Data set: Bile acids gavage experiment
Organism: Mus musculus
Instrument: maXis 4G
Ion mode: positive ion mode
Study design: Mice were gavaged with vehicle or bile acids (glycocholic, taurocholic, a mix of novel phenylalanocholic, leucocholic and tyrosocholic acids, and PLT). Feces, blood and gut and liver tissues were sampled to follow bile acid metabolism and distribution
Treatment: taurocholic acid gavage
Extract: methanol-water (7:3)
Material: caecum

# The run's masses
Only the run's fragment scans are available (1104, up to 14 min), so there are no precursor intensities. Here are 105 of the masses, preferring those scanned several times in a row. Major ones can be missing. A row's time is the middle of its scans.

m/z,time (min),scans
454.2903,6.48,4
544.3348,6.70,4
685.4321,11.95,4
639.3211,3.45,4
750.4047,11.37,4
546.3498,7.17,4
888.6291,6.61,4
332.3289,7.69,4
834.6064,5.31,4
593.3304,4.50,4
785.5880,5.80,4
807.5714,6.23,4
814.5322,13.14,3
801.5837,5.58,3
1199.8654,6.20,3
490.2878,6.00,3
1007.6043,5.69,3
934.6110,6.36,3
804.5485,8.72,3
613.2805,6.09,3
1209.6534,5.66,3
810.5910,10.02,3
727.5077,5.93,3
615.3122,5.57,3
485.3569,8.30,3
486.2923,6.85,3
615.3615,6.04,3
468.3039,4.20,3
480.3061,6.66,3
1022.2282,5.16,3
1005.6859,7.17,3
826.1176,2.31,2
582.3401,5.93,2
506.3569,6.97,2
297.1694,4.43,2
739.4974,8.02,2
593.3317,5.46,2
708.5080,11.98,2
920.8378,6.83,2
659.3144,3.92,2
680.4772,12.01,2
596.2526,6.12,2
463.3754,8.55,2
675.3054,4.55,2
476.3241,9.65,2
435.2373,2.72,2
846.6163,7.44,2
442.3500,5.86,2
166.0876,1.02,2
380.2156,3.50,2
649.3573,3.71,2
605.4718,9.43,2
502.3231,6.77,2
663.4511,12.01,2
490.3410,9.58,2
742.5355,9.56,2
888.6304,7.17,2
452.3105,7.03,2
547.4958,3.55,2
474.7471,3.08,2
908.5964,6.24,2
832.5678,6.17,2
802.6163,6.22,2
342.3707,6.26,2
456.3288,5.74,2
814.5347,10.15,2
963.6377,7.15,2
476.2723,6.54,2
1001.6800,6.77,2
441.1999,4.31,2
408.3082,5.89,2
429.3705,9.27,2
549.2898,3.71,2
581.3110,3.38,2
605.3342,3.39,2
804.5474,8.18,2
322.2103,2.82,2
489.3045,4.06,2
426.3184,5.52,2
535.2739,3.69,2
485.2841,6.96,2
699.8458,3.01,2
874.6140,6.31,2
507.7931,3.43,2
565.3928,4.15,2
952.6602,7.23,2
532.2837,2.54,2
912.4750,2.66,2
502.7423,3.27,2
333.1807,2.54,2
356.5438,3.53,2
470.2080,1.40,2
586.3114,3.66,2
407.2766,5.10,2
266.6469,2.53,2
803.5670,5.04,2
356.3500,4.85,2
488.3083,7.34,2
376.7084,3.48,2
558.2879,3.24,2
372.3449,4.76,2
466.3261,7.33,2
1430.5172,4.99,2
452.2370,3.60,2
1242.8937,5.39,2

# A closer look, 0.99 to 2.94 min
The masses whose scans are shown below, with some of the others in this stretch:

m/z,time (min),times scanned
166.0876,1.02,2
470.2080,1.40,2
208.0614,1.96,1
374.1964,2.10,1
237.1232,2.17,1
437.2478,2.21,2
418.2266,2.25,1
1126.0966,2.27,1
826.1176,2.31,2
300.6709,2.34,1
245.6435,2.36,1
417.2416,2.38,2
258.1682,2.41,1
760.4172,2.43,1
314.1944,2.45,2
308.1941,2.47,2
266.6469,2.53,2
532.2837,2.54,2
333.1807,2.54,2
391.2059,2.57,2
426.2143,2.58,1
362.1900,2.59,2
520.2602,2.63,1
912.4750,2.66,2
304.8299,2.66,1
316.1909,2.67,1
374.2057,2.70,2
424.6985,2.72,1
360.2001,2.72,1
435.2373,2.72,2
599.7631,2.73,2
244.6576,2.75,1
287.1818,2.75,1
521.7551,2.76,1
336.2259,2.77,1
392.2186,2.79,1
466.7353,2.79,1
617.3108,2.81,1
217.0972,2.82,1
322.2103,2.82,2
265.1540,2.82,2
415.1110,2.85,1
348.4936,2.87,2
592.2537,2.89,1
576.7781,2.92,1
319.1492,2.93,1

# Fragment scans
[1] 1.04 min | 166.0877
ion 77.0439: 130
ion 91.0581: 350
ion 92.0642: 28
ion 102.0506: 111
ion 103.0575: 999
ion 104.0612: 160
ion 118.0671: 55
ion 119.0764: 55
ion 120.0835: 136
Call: Tentative composition C9H12NO2+. Much of the strong signal is not assigned to this ion.

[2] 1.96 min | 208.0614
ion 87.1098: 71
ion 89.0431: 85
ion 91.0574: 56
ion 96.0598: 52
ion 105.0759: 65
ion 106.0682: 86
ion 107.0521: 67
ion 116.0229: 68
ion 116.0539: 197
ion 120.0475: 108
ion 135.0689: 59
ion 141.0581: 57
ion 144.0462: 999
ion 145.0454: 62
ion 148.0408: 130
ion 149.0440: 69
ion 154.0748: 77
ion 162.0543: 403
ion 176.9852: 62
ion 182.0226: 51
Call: Tentative composition C7H14NO4S+. The call may need more than this one scan.

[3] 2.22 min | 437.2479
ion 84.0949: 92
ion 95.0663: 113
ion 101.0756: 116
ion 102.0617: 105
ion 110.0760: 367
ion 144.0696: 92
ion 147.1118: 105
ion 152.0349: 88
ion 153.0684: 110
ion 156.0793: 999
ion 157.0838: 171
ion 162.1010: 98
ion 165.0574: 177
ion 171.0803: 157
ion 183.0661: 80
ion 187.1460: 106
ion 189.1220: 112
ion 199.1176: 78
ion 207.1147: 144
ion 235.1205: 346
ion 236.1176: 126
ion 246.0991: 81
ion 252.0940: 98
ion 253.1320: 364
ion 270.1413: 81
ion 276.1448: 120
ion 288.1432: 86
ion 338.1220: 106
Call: C20H33N6O5+; most likely C20H32N6O5 as [M+H]+. No structure assigned. Likely class: Polypeptides. This scan alone may not settle the call.
Candidates for C20H32N6O5 [M+H]+, with the chance of each:
- 0.09 CCC(C)C(NC(=O)C(C)N)C(=O)N1CCCC1C(=O)NC(Cc1cnc[nH]1)C(=O)O (in silico)
- 0.06 CC(C)CC(NC(=O)C(C)N)C(=O)N1CCCC1C(=O)NC(Cc1cnc[nH]1)C(=O)O (in silico)
- 0.85 something else
Annotated peaks:
- m/z 276.1448 C13H18N5O2+
- m/z 253.1320 C13H19NO4+•
- m/z 246.0991 C11H12N5O2+
- m/z 236.1176 C15H14N3+
- m/z 207.1147 C11H15N2O2+
- m/z 171.0803 C12H11O+
- m/z 165.0574 C12H7N+•
- m/z 152.0349 C7H6NO3+

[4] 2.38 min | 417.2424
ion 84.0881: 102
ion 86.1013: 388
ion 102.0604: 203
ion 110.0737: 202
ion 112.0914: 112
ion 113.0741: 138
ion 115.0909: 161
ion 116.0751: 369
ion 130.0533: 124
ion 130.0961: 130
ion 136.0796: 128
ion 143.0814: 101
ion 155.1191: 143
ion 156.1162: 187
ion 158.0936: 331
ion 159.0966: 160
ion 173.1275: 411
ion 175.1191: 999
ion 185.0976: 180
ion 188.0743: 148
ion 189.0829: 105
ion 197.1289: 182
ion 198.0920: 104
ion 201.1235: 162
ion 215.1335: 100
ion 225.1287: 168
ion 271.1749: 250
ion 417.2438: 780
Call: Tentative composition C17H33N6O6+.
Candidates for C17H32N6O6 [M+H]+, with the chance of each:
- 0.32 CC(C)CC(NC(=O)CCC(N)C(=O)O)C(=O)NC(CCCN=C(N)N)C(=O)O
- 0.06 glutamylleucylarginine, CC(C)CC(NC(=O)C(N)CCC(=O)O)C(=O)NC(CCCN=C(N)N)C(=O)O
- 0.04 glutamylisoleucylarginine, CCC(C)C(NC(=O)C(N)CCC(=O)O)C(=O)NC(CCCN=C(N)N)C(=O)O
- 0.58 something else
Annotated peaks:
- m/z 417.2438 C17H33N6O6+ precursor
- m/z 201.1235 C9H17N2O3+
- m/z 198.0920 C13H12NO+
- m/z 197.1289 C10H17N2O2+
- m/z 185.0976 C13H13O+
- m/z 175.1191 C6H15N4O2+
- m/z 158.0936 C6H12N3O2+
- m/z 155.1191 C8H15N2O+
- m/z 143.0814 C6H11N2O2+
- m/z 130.0533 C8H6N2+•

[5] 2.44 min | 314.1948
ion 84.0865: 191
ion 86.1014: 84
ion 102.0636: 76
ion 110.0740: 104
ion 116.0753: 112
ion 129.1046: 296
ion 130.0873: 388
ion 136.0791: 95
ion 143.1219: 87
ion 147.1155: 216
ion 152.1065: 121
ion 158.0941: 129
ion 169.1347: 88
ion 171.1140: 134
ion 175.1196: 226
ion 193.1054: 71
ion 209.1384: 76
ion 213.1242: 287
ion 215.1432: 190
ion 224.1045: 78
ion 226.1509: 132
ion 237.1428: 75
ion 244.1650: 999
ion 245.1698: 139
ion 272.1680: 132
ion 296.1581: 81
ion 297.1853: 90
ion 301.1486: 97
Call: Low-mass fragments fit 169.1347 C9H17N2O+, 130.0873 C6H12NO2+. Formula: undetermined. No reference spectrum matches.

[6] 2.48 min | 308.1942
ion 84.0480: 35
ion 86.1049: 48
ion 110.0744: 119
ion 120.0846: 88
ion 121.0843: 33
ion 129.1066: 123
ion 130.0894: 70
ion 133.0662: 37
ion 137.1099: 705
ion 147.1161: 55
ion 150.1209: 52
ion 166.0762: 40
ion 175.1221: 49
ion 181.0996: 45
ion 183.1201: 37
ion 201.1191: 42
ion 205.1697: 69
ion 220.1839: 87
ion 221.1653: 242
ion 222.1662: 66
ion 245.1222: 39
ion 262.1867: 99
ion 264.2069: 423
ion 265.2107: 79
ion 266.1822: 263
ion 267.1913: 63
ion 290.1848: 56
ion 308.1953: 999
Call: Tentative composition C16H26N3O3+. This scan alone may not settle the call.

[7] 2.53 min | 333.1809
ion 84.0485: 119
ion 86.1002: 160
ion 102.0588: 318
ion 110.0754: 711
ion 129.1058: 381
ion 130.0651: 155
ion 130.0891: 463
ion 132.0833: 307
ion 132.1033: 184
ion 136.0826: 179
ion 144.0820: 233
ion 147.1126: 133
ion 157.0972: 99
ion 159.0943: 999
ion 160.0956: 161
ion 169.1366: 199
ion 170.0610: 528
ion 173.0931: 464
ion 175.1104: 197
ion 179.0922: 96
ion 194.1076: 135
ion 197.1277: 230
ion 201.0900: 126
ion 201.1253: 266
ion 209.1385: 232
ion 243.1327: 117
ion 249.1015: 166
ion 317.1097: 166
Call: Low-mass fragments fit 147.1126 C6H15N2O2+, 144.0820 C10H10N+, 132.1033 C6H14NO2+, 130.0651 C9H8N+. Possible markers: 130.0651 (indole methylene). Formula: undetermined. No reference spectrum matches.

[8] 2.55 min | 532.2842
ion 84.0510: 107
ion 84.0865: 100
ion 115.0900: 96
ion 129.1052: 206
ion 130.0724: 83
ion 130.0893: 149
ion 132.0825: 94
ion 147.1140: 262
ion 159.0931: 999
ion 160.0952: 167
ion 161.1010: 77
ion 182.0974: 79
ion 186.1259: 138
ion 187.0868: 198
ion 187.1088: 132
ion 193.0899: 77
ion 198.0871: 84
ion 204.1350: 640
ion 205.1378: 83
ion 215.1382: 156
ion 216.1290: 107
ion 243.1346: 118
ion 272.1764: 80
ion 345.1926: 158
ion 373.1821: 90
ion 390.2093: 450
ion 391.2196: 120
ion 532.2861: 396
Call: [M+H]+ of C25H37N7O6; a weak lead is CC(N)C(=O)NC(C)C(=O)NC(Cc1c[nH]c2ccccc12)C(=O)NCC(=O)NC(CCCCN)C(=O)O or something close to it. Likely class: Polypeptides.
Annotated peaks:
- m/z 532.2861 C25H38N7O6+ precursor
- m/z 390.2093 C14H28N7O6+
- m/z 373.1821 C14H25N6O6+
- m/z 345.1926 C18H25N4O3+
- m/z 272.1764 C16H22N3O+
- m/z 204.1350 C8H18N3O3+
- m/z 198.0871 C8H12N3O3+
- m/z 187.1088 C8H15N2O3+
- m/z 187.0868 C11H11N2O+
- m/z 182.0974 C13H12N+
- m/z 159.0931 C10H11N2+
- m/z 147.1140 C6H15N2O2+

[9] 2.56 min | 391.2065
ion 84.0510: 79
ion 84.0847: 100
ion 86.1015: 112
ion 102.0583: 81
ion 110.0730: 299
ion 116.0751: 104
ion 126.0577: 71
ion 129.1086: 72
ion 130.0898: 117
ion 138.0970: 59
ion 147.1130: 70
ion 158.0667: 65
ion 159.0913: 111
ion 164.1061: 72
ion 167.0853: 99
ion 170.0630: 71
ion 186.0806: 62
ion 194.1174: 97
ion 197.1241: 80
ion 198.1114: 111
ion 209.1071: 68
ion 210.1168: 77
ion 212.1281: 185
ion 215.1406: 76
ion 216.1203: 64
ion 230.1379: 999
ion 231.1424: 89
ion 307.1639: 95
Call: C17H31N2O8+; most likely C17H30N2O8 as [M+H]+. No structure assigned. Likely class: Carboxylic acids and derivatives. This scan alone may not settle the call.
Candidates for C17H30N2O8 [M+H]+, with the chance of each:
- 0.14 CC(C)CC(NCC(=O)C(O)C(O)C(O)CO)C(=O)N1CCCC1C(=O)O (in silico)
- 0.86 something else
Annotated peaks:
- m/z 307.1639 C16H23N2O4+
- m/z 230.1379 C11H20NO4+
- m/z 215.1406 C10H19N2O3+
- m/z 212.1281 C11H18NO3+
- m/z 209.1071 C14H13N2+
- m/z 198.1114 C10H16NO3+
- m/z 194.1174 C11H16NO2+
- m/z 167.0853 C13H11+
- m/z 164.1061 C10H14NO+
- m/z 159.0913 C10H11N2+
- m/z 147.1130 C6H15N2O2+

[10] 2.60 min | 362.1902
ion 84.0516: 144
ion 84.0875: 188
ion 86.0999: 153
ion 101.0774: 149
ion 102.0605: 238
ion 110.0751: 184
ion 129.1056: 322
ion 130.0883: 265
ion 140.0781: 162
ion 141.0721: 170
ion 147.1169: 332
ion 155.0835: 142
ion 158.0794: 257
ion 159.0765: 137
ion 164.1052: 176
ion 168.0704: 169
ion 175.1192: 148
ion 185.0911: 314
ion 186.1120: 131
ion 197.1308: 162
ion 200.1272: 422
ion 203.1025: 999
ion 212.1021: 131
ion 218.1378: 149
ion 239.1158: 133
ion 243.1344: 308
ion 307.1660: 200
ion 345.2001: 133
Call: The ion is C15H28N3O7+. This scan alone may not settle the call.

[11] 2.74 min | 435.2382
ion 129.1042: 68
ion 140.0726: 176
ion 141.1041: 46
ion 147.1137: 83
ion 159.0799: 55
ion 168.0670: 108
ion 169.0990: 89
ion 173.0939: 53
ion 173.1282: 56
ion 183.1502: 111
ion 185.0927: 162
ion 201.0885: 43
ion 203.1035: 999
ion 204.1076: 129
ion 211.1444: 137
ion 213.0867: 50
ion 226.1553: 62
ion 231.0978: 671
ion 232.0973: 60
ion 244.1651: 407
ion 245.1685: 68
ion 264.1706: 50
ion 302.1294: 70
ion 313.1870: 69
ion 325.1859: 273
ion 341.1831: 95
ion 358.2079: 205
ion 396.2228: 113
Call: Likely magnesium adduct ion: MgC15H38N3O8Na+.

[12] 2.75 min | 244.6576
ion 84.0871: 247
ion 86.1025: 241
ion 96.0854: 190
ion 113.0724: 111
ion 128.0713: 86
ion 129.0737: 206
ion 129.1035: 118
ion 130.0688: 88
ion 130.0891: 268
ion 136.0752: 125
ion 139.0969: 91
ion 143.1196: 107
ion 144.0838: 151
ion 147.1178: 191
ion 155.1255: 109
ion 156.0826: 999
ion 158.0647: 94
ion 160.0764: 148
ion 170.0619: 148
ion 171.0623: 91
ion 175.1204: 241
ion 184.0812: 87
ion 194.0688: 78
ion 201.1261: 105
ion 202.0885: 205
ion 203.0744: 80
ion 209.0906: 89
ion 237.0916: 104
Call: Formula: undetermined. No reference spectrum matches.

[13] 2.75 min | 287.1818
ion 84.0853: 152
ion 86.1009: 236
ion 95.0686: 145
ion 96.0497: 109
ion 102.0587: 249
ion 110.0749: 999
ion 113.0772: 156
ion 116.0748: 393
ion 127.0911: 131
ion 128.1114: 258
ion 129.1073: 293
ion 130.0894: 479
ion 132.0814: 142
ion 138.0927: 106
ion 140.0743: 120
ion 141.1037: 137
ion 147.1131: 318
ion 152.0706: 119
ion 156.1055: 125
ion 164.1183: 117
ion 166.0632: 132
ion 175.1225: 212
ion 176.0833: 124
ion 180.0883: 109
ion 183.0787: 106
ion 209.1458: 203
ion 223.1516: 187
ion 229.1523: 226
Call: Low-mass fragments fit 141.1037 C7H13N2O+, 138.0927 C8H12NO+. Formula: undetermined. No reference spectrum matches.

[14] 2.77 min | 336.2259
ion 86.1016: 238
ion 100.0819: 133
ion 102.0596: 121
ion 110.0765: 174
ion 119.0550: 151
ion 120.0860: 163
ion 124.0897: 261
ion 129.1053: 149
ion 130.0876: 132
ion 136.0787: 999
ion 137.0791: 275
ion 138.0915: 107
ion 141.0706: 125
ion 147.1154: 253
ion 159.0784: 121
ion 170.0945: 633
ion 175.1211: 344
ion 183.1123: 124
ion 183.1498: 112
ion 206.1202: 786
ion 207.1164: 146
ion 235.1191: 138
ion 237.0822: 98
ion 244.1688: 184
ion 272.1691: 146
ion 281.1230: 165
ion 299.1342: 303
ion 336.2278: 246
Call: The ion is C18H30N3O3+. This scan alone may not settle the call. Much of the strong signal is not assigned to this ion.

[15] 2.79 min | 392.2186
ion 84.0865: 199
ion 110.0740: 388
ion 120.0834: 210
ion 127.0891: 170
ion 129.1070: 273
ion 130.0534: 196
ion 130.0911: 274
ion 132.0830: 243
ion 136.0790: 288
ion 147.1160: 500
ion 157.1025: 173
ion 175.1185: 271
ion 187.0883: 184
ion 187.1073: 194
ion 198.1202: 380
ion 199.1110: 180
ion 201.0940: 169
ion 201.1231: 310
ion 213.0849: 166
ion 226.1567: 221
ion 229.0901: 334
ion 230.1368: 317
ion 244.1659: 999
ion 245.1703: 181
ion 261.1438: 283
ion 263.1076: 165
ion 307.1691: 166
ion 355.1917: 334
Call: Low-mass fragments fit 157.1025 C12H13+. Formula: undetermined. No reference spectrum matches.

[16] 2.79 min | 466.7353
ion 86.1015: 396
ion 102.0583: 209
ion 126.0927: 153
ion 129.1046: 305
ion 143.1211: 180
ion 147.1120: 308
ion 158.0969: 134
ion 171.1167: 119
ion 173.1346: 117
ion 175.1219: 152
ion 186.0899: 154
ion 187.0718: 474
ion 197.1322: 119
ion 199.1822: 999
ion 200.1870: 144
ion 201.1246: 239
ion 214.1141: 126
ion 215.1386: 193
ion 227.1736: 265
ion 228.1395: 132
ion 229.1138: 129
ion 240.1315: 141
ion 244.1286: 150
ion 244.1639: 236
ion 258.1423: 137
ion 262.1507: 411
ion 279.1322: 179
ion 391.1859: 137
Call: Tentative composition C12H2BrCl6O2+. Much of the strong signal is not assigned to this ion.

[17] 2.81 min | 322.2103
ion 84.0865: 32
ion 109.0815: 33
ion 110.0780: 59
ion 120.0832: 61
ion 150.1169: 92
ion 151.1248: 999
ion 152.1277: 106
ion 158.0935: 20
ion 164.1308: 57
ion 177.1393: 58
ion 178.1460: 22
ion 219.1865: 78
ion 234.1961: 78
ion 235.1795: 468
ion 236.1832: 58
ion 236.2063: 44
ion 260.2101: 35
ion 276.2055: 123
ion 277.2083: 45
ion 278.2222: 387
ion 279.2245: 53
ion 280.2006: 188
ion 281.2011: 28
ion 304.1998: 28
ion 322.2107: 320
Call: Neutral losses: C2H2O to 280.2006, CO2 to 278.2222, CH2O2 to 276.2055. Formula: undetermined. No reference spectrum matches.

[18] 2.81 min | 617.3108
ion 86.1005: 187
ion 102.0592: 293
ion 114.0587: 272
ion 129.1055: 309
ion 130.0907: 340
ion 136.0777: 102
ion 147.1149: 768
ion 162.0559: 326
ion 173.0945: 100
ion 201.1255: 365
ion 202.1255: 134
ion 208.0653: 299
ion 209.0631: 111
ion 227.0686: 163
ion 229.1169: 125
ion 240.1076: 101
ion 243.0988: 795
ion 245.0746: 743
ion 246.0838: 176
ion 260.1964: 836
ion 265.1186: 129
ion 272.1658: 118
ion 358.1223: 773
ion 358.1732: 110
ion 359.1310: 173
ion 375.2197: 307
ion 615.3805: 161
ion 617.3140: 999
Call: C26H45N6O11+; most likely C26H44N6O11 as [M+H]+. No structure assigned.
Annotated peaks:
- m/z 617.3140 C26H45N6O11+ precursor
- m/z 358.1223 C9H20N5O10+
- m/z 272.1658 C17H22NO2+
- m/z 260.1964 C12H26N3O3+
- m/z 240.1076 C8H18NO7+
- m/z 229.1169 C8H15N5O3+•
- m/z 227.0686 C10H7N6O+
- m/z 201.1255 C12H15N3+•
- m/z 173.0945 C10H11N3+•
- m/z 162.0559 C9H8NO2+

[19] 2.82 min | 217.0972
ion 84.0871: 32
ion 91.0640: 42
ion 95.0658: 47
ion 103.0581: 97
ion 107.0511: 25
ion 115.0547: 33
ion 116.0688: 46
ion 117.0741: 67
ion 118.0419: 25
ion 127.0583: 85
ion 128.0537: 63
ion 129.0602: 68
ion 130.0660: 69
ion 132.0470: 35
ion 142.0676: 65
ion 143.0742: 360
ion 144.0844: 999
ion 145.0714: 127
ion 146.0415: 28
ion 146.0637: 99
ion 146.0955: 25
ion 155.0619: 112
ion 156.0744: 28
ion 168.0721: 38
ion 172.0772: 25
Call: Tentative composition C12H13N2O2+. Much of the strong signal is not assigned to this ion.

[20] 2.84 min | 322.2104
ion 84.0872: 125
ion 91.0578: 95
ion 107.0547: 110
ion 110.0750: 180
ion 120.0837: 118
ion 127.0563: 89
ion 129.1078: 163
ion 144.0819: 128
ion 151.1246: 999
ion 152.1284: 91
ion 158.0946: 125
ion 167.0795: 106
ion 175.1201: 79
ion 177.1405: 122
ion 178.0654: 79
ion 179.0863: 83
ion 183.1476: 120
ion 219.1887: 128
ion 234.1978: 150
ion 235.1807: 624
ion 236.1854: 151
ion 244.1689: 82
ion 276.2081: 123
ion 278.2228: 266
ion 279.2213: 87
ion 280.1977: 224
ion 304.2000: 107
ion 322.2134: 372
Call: Neutral losses: CO2 to 278.2228, CH2O2 to 276.2081. Formula: undetermined. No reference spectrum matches.

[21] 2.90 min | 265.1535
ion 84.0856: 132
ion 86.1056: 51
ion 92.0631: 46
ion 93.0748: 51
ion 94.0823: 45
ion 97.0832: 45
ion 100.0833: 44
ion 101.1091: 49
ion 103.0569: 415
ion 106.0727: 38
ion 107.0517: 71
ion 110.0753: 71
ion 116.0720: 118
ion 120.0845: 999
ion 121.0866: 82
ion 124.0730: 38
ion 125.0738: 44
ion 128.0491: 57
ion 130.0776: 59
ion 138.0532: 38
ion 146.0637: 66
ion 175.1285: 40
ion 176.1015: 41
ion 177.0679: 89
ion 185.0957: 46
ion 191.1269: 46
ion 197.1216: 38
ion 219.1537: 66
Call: C14H21N2O3+; most likely C14H20N2O3 as [M+H]+. No structure assigned. Much of the strong signal is not assigned to this ion.

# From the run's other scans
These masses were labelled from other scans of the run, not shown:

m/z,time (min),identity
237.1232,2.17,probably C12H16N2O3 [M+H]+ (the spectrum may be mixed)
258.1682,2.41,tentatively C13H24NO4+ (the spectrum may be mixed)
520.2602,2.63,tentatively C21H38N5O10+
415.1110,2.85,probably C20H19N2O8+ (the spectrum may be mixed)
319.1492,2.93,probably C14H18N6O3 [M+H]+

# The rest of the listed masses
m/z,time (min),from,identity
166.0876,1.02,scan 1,tentatively C9H12NO2+ (the spectrum may be mixed)
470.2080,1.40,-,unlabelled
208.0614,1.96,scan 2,tentatively C7H14NO4S+
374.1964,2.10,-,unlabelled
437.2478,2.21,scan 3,probably C20H32N6O5 [M+H]+
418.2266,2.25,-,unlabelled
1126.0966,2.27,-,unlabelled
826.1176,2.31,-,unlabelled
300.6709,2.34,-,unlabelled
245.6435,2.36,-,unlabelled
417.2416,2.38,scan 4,tentatively C17H33N6O6+
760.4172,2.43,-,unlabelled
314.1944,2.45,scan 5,unlabelled
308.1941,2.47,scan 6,tentatively C16H26N3O3+
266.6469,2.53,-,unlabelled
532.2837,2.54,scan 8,"tentatively CC(N)C(=O)NC(C)C(=O)NC(Cc1c[nH]c2ccccc12)C(=O)NCC(=O)NC(CCCCN)C(=O)O or an isomer, C25H37N7O6 [M+H]+"
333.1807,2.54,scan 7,unlabelled
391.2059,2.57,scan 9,probably C17H30N2O8 [M+H]+
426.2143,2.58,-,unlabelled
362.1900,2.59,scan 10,probably C15H28N3O7+
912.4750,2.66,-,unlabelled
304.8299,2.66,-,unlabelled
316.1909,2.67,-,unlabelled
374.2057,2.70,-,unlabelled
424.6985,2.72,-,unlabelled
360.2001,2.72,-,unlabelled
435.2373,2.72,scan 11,probably a magnesium adduct ion
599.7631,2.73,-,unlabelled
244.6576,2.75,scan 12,unlabelled
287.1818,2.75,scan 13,unlabelled
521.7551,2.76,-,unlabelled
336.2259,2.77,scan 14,probably C18H30N3O3+ (the spectrum may be mixed)
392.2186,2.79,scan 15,unlabelled
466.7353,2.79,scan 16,tentatively C12H2BrCl6O2+ (the spectrum may be mixed)
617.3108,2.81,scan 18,probably C26H44N6O11 [M+H]+
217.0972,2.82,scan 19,tentatively C12H13N2O2+ (the spectrum may be mixed)
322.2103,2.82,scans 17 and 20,unlabelled
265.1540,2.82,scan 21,probably C14H20N2O3 [M+H]+ (the spectrum may be mixed)
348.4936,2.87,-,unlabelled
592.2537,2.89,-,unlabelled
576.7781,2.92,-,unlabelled